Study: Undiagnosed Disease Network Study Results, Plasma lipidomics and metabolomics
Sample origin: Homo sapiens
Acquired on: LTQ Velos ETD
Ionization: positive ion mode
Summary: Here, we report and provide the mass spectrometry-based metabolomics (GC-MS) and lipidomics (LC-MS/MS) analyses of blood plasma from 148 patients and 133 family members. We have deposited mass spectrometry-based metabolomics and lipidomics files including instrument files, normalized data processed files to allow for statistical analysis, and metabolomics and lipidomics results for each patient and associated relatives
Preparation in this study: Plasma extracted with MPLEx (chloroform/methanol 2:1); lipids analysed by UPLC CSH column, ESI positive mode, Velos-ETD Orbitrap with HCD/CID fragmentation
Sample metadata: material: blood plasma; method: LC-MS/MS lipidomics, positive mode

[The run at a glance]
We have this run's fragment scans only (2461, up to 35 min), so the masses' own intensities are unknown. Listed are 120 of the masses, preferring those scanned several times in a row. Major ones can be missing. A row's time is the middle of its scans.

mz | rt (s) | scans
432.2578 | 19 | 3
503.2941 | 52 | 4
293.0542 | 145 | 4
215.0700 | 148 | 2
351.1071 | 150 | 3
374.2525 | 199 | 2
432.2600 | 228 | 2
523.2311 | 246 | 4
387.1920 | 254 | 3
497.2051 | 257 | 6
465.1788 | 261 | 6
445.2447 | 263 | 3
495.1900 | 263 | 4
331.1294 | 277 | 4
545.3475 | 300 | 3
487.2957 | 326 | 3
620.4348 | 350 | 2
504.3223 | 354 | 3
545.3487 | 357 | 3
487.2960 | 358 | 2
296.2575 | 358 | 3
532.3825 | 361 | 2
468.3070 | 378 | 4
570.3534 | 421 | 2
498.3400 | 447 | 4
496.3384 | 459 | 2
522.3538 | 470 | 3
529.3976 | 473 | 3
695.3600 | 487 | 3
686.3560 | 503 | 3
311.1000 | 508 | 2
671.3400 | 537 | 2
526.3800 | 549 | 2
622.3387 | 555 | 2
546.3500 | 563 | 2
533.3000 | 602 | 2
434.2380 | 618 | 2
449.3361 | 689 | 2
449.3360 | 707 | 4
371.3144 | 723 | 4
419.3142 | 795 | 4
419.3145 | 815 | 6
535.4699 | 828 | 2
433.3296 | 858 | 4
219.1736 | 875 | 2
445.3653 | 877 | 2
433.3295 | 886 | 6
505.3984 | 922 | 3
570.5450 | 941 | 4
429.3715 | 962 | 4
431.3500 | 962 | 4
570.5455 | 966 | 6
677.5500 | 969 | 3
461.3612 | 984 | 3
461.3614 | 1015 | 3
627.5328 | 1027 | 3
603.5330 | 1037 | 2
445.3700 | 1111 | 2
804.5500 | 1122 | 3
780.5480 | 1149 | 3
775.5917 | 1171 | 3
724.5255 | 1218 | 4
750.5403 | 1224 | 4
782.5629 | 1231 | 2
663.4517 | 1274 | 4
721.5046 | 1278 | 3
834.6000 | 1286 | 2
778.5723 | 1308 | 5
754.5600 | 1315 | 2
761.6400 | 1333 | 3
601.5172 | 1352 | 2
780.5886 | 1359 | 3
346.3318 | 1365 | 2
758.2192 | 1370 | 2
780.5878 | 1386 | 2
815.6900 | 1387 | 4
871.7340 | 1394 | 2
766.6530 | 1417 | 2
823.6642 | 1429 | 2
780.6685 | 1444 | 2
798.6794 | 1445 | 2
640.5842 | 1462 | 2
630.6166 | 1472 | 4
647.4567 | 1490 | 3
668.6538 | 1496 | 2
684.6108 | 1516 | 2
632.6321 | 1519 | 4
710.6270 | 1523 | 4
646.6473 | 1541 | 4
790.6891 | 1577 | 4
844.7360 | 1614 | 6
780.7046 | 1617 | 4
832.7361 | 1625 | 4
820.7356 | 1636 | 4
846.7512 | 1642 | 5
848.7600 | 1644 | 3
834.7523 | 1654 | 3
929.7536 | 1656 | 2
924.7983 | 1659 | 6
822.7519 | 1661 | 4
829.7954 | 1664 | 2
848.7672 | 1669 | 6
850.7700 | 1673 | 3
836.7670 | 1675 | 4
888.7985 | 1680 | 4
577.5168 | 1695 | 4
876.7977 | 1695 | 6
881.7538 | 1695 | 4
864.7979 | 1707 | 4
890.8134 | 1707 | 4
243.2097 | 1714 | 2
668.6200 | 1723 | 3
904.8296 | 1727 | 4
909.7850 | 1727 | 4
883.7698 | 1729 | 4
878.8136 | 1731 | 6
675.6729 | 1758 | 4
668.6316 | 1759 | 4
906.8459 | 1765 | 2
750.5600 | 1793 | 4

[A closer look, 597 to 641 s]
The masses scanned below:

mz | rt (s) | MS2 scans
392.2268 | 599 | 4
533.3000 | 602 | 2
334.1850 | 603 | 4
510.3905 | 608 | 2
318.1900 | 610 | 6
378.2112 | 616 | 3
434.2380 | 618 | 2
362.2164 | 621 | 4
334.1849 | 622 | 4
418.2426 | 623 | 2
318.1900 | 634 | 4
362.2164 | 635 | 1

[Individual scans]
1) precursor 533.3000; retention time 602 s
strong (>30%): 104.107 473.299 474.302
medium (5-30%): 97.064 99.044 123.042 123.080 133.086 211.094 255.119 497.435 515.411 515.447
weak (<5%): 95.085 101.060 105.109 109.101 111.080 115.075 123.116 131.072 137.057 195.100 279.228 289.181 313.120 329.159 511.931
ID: Low-mass fragments fit 133.086 C6H13O3+, 123.080 C8H11O+, 104.107 C5H14NO+, 99.044 C5H7O2+, 97.064 C6H9O+. Commonly read as 133.086 (polyethylene glycol unit), 104.107 (choline), though other structures fit. Formula: undetermined. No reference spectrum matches.

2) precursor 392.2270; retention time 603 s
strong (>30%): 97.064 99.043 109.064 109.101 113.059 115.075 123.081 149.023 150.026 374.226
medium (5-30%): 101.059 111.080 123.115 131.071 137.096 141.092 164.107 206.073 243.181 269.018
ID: Low-mass fragments fit 164.107 C10H14NO+, 137.096 C9H13O+, 123.081 C8H11O+, 115.075 C6H11O2+, 113.059 C6H9O2+, 111.080 C7H11O+, 109.101 C8H13+, 109.064 C7H9O+, 101.059 C5H9O2+, 99.043 C5H7O2+, 97.064 C6H9O+. Formula: undetermined. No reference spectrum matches.

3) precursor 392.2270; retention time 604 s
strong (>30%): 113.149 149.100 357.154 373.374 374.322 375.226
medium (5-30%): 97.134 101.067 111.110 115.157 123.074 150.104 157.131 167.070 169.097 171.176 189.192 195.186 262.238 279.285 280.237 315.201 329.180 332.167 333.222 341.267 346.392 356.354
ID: Low-mass fragments fit 169.097 C8H13N2O2+, 167.070 C9H11O3+. Formula: undetermined. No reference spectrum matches.

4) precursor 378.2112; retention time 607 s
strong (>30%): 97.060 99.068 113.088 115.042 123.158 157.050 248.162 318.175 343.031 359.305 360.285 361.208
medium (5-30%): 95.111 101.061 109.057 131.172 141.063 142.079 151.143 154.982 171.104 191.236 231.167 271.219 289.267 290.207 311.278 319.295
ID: Tentative composition C17H32NO8+. This scan alone may not settle the call.

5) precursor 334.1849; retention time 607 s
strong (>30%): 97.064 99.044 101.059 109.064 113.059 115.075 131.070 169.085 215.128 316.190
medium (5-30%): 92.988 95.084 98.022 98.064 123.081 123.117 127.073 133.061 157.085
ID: Tentative composition C15H28NO7+. This spectrum alone may not be enough to confirm it. (p = 0.82).
Assigned peaks: 169.085 C9H13O3+; 157.085 C8H13O3+; 131.070 C6H11O3+; 123.117 C9H15+; 123.081 C8H11O+; 115.075 C6H11O2+; 113.059 C6H9O2+; 109.064 C7H9O+; 101.059 C5H9O2+; 99.044 C5H7O2+; 97.064 C6H9O+

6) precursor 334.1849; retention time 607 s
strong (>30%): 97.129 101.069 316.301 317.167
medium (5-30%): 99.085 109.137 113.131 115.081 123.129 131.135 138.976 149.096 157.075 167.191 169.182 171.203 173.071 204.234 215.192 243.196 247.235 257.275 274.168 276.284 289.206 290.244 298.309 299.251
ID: Low-mass fragments fit 157.075 C10H9N2+, 149.096 C10H13O+. Formula: undetermined. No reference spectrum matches.

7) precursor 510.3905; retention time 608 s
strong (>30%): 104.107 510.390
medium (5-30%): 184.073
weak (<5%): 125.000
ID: Likely the lipid LPC O-18:0 (C26H56NO6P, [M+H]+). (p = 0.75).
Assigned peaks: 510.390 precursor; 184.073 C5H15NO4P+; 104.107 C5H14NO+

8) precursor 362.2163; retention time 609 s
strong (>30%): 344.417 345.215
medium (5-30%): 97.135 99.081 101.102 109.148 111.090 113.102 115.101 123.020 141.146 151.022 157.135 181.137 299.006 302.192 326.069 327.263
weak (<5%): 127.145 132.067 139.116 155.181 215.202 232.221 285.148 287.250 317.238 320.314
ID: Composition C17H32NO7+; not identified further. This scan alone may not settle the call.

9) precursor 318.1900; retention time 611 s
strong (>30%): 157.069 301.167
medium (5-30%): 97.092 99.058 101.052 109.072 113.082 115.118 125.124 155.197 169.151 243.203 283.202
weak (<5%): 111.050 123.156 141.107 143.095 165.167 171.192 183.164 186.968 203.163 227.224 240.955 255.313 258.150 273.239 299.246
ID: Tentative composition C15H28NO6+. This scan alone may not settle the call.

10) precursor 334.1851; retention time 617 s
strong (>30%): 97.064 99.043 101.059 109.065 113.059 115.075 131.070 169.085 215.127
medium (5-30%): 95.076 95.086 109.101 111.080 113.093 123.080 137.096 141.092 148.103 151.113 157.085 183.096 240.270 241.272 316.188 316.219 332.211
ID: Tentative composition C15H28NO7+. This spectrum alone may not be enough to confirm it. (p = 0.81).
Assigned peaks: 215.127 C11H19O4+; 169.085 C9H13O3+; 157.085 C8H13O3+; 137.096 C9H13O+; 131.070 C6H11O3+; 123.080 C8H11O+; 115.075 C6H11O2+; 113.059 C6H9O2+; 111.080 C7H11O+; 109.101 C8H13+; 109.065 C7H9O+; 101.059 C5H9O2+; 99.043 C5H7O2+; 97.064 C6H9O+; 95.086 C7H11+

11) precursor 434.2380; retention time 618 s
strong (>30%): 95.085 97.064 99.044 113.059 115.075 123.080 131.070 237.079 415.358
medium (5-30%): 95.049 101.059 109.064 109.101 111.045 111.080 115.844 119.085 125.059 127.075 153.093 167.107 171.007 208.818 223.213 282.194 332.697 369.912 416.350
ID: Tentative composition C20H36NO9+. (p = 0.71).
Assigned peaks: 131.070 C6H11O3+; 127.075 C7H11O2+; 125.059 C7H9O2+; 123.080 C8H11O+; 119.085 C9H11+; 115.075 C6H11O2+; 113.059 C6H9O2+; 111.080 C7H11O+; 111.045 C6H7O2+; 109.101 C8H13+; 109.064 C7H9O+; 101.059 C5H9O2+; 99.044 C5H7O2+; 97.064 C6H9O+; 95.085 C7H11+; 95.049 C6H7O+

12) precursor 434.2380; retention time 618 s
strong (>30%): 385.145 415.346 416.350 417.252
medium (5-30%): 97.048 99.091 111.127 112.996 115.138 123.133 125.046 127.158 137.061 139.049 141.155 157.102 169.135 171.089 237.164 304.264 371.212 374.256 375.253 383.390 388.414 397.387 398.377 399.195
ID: Tentative composition C20H36NO9+. This scan alone may not settle the call. Much of the strong signal is not assigned to this ion.

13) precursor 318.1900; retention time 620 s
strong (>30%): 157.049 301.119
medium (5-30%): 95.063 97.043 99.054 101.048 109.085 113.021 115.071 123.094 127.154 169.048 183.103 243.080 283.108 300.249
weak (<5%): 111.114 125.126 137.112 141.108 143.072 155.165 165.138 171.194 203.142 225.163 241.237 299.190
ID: Composition C15H28NO6+; not identified further. This scan alone may not settle the call. Much of the strong signal is not assigned to this ion.

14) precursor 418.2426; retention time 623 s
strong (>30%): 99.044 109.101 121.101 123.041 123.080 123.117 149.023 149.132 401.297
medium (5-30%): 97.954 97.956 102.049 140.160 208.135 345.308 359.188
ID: Low-mass fragments fit 149.132 C11H17+, 123.117 C9H15+, 123.080 C8H11O+, 121.101 C9H13+, 109.101 C8H13+, 99.044 C5H7O2+. Formula: undetermined. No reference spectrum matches.

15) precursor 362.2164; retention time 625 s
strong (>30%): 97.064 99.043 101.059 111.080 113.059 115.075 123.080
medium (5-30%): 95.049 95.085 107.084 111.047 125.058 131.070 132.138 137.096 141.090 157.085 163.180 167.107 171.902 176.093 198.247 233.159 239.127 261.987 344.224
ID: C17H32NO7+; most likely C17H28O7 as [M+NH4]+. No structure assigned. (p = 0.79).
Assigned peaks: 157.085 C8H13O3+; 137.096 C9H13O+; 131.070 C6H11O3+; 123.080 C8H11O+; 115.075 C6H11O2+; 113.059 C6H9O2+; 111.080 C7H11O+; 107.084 C8H11+; 101.059 C5H9O2+; 99.043 C5H7O2+; 97.064 C6H9O+; 95.085 C7H11+; 95.049 C6H7O+

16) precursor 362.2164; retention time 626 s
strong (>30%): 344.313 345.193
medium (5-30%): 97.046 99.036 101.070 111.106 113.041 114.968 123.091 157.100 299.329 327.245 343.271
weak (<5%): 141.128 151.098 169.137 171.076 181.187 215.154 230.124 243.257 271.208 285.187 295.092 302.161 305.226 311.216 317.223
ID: Composition C17H32NO7+; not identified further. This scan alone may not settle the call.

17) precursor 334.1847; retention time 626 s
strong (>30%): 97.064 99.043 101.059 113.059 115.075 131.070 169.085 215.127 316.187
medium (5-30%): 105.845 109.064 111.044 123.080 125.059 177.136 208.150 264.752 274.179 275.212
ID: Tentative composition C15H28NO7+. This spectrum alone may not be enough to confirm it. (p = 0.82).
Assigned peaks: 215.127 C11H19O4+; 169.085 C9H13O3+; 131.070 C6H11O3+; 125.059 C7H9O2+; 123.080 C8H11O+; 115.075 C6H11O2+; 113.059 C6H9O2+; 111.044 C6H7O2+; 109.064 C7H9O+; 101.059 C5H9O2+; 99.043 C5H7O2+; 97.064 C6H9O+

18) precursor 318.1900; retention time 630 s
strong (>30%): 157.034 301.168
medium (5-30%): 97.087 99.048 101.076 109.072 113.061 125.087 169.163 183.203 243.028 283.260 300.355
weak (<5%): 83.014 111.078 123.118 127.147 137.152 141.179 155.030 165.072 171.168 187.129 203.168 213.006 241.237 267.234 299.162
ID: Composition C15H28NO6+; not identified further. This scan alone may not settle the call.

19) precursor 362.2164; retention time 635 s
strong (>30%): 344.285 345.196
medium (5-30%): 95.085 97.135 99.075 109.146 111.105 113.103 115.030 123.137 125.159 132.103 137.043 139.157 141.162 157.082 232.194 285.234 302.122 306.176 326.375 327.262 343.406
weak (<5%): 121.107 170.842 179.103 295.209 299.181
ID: Composition C17H32NO7+; not identified further. This scan alone may not settle the call. Much of the strong signal is not assigned to this ion.

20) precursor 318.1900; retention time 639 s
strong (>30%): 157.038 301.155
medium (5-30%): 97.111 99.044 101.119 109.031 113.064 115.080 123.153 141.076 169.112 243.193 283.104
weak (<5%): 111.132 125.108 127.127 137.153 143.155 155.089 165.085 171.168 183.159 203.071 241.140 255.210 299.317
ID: Composition C15H28NO6+; not identified further. This scan alone may not settle the call.

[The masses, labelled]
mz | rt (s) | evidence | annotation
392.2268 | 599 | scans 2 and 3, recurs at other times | unlabelled (perhaps background, or a peak's tail)
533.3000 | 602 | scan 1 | unlabelled
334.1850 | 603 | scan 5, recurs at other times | tentatively C15H28NO7+ (perhaps background, or a peak's tail)
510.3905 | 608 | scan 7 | likely LPC O-18:0, C26H56NO6P [M+H]+
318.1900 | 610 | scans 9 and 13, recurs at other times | tentatively C15H28NO6+ (perhaps background, or a peak's tail)
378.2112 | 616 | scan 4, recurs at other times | tentatively C17H32NO8+ (perhaps background, or a peak's tail)
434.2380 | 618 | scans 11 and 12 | tentatively C20H36NO9+
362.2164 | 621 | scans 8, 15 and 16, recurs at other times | probably C17H28O7 [M+NH4]+ (perhaps background, or a peak's tail)
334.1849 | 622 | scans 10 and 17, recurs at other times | tentatively C15H28NO7+ (perhaps background, or a peak's tail)
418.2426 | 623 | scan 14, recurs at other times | unlabelled (perhaps background, or a peak's tail)
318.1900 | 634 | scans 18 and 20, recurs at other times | probably C15H28NO6+ (perhaps background, or a peak's tail)
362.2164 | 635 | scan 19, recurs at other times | probably C17H32NO7+ (the spectrum may be mixed) (perhaps background, or a peak's tail)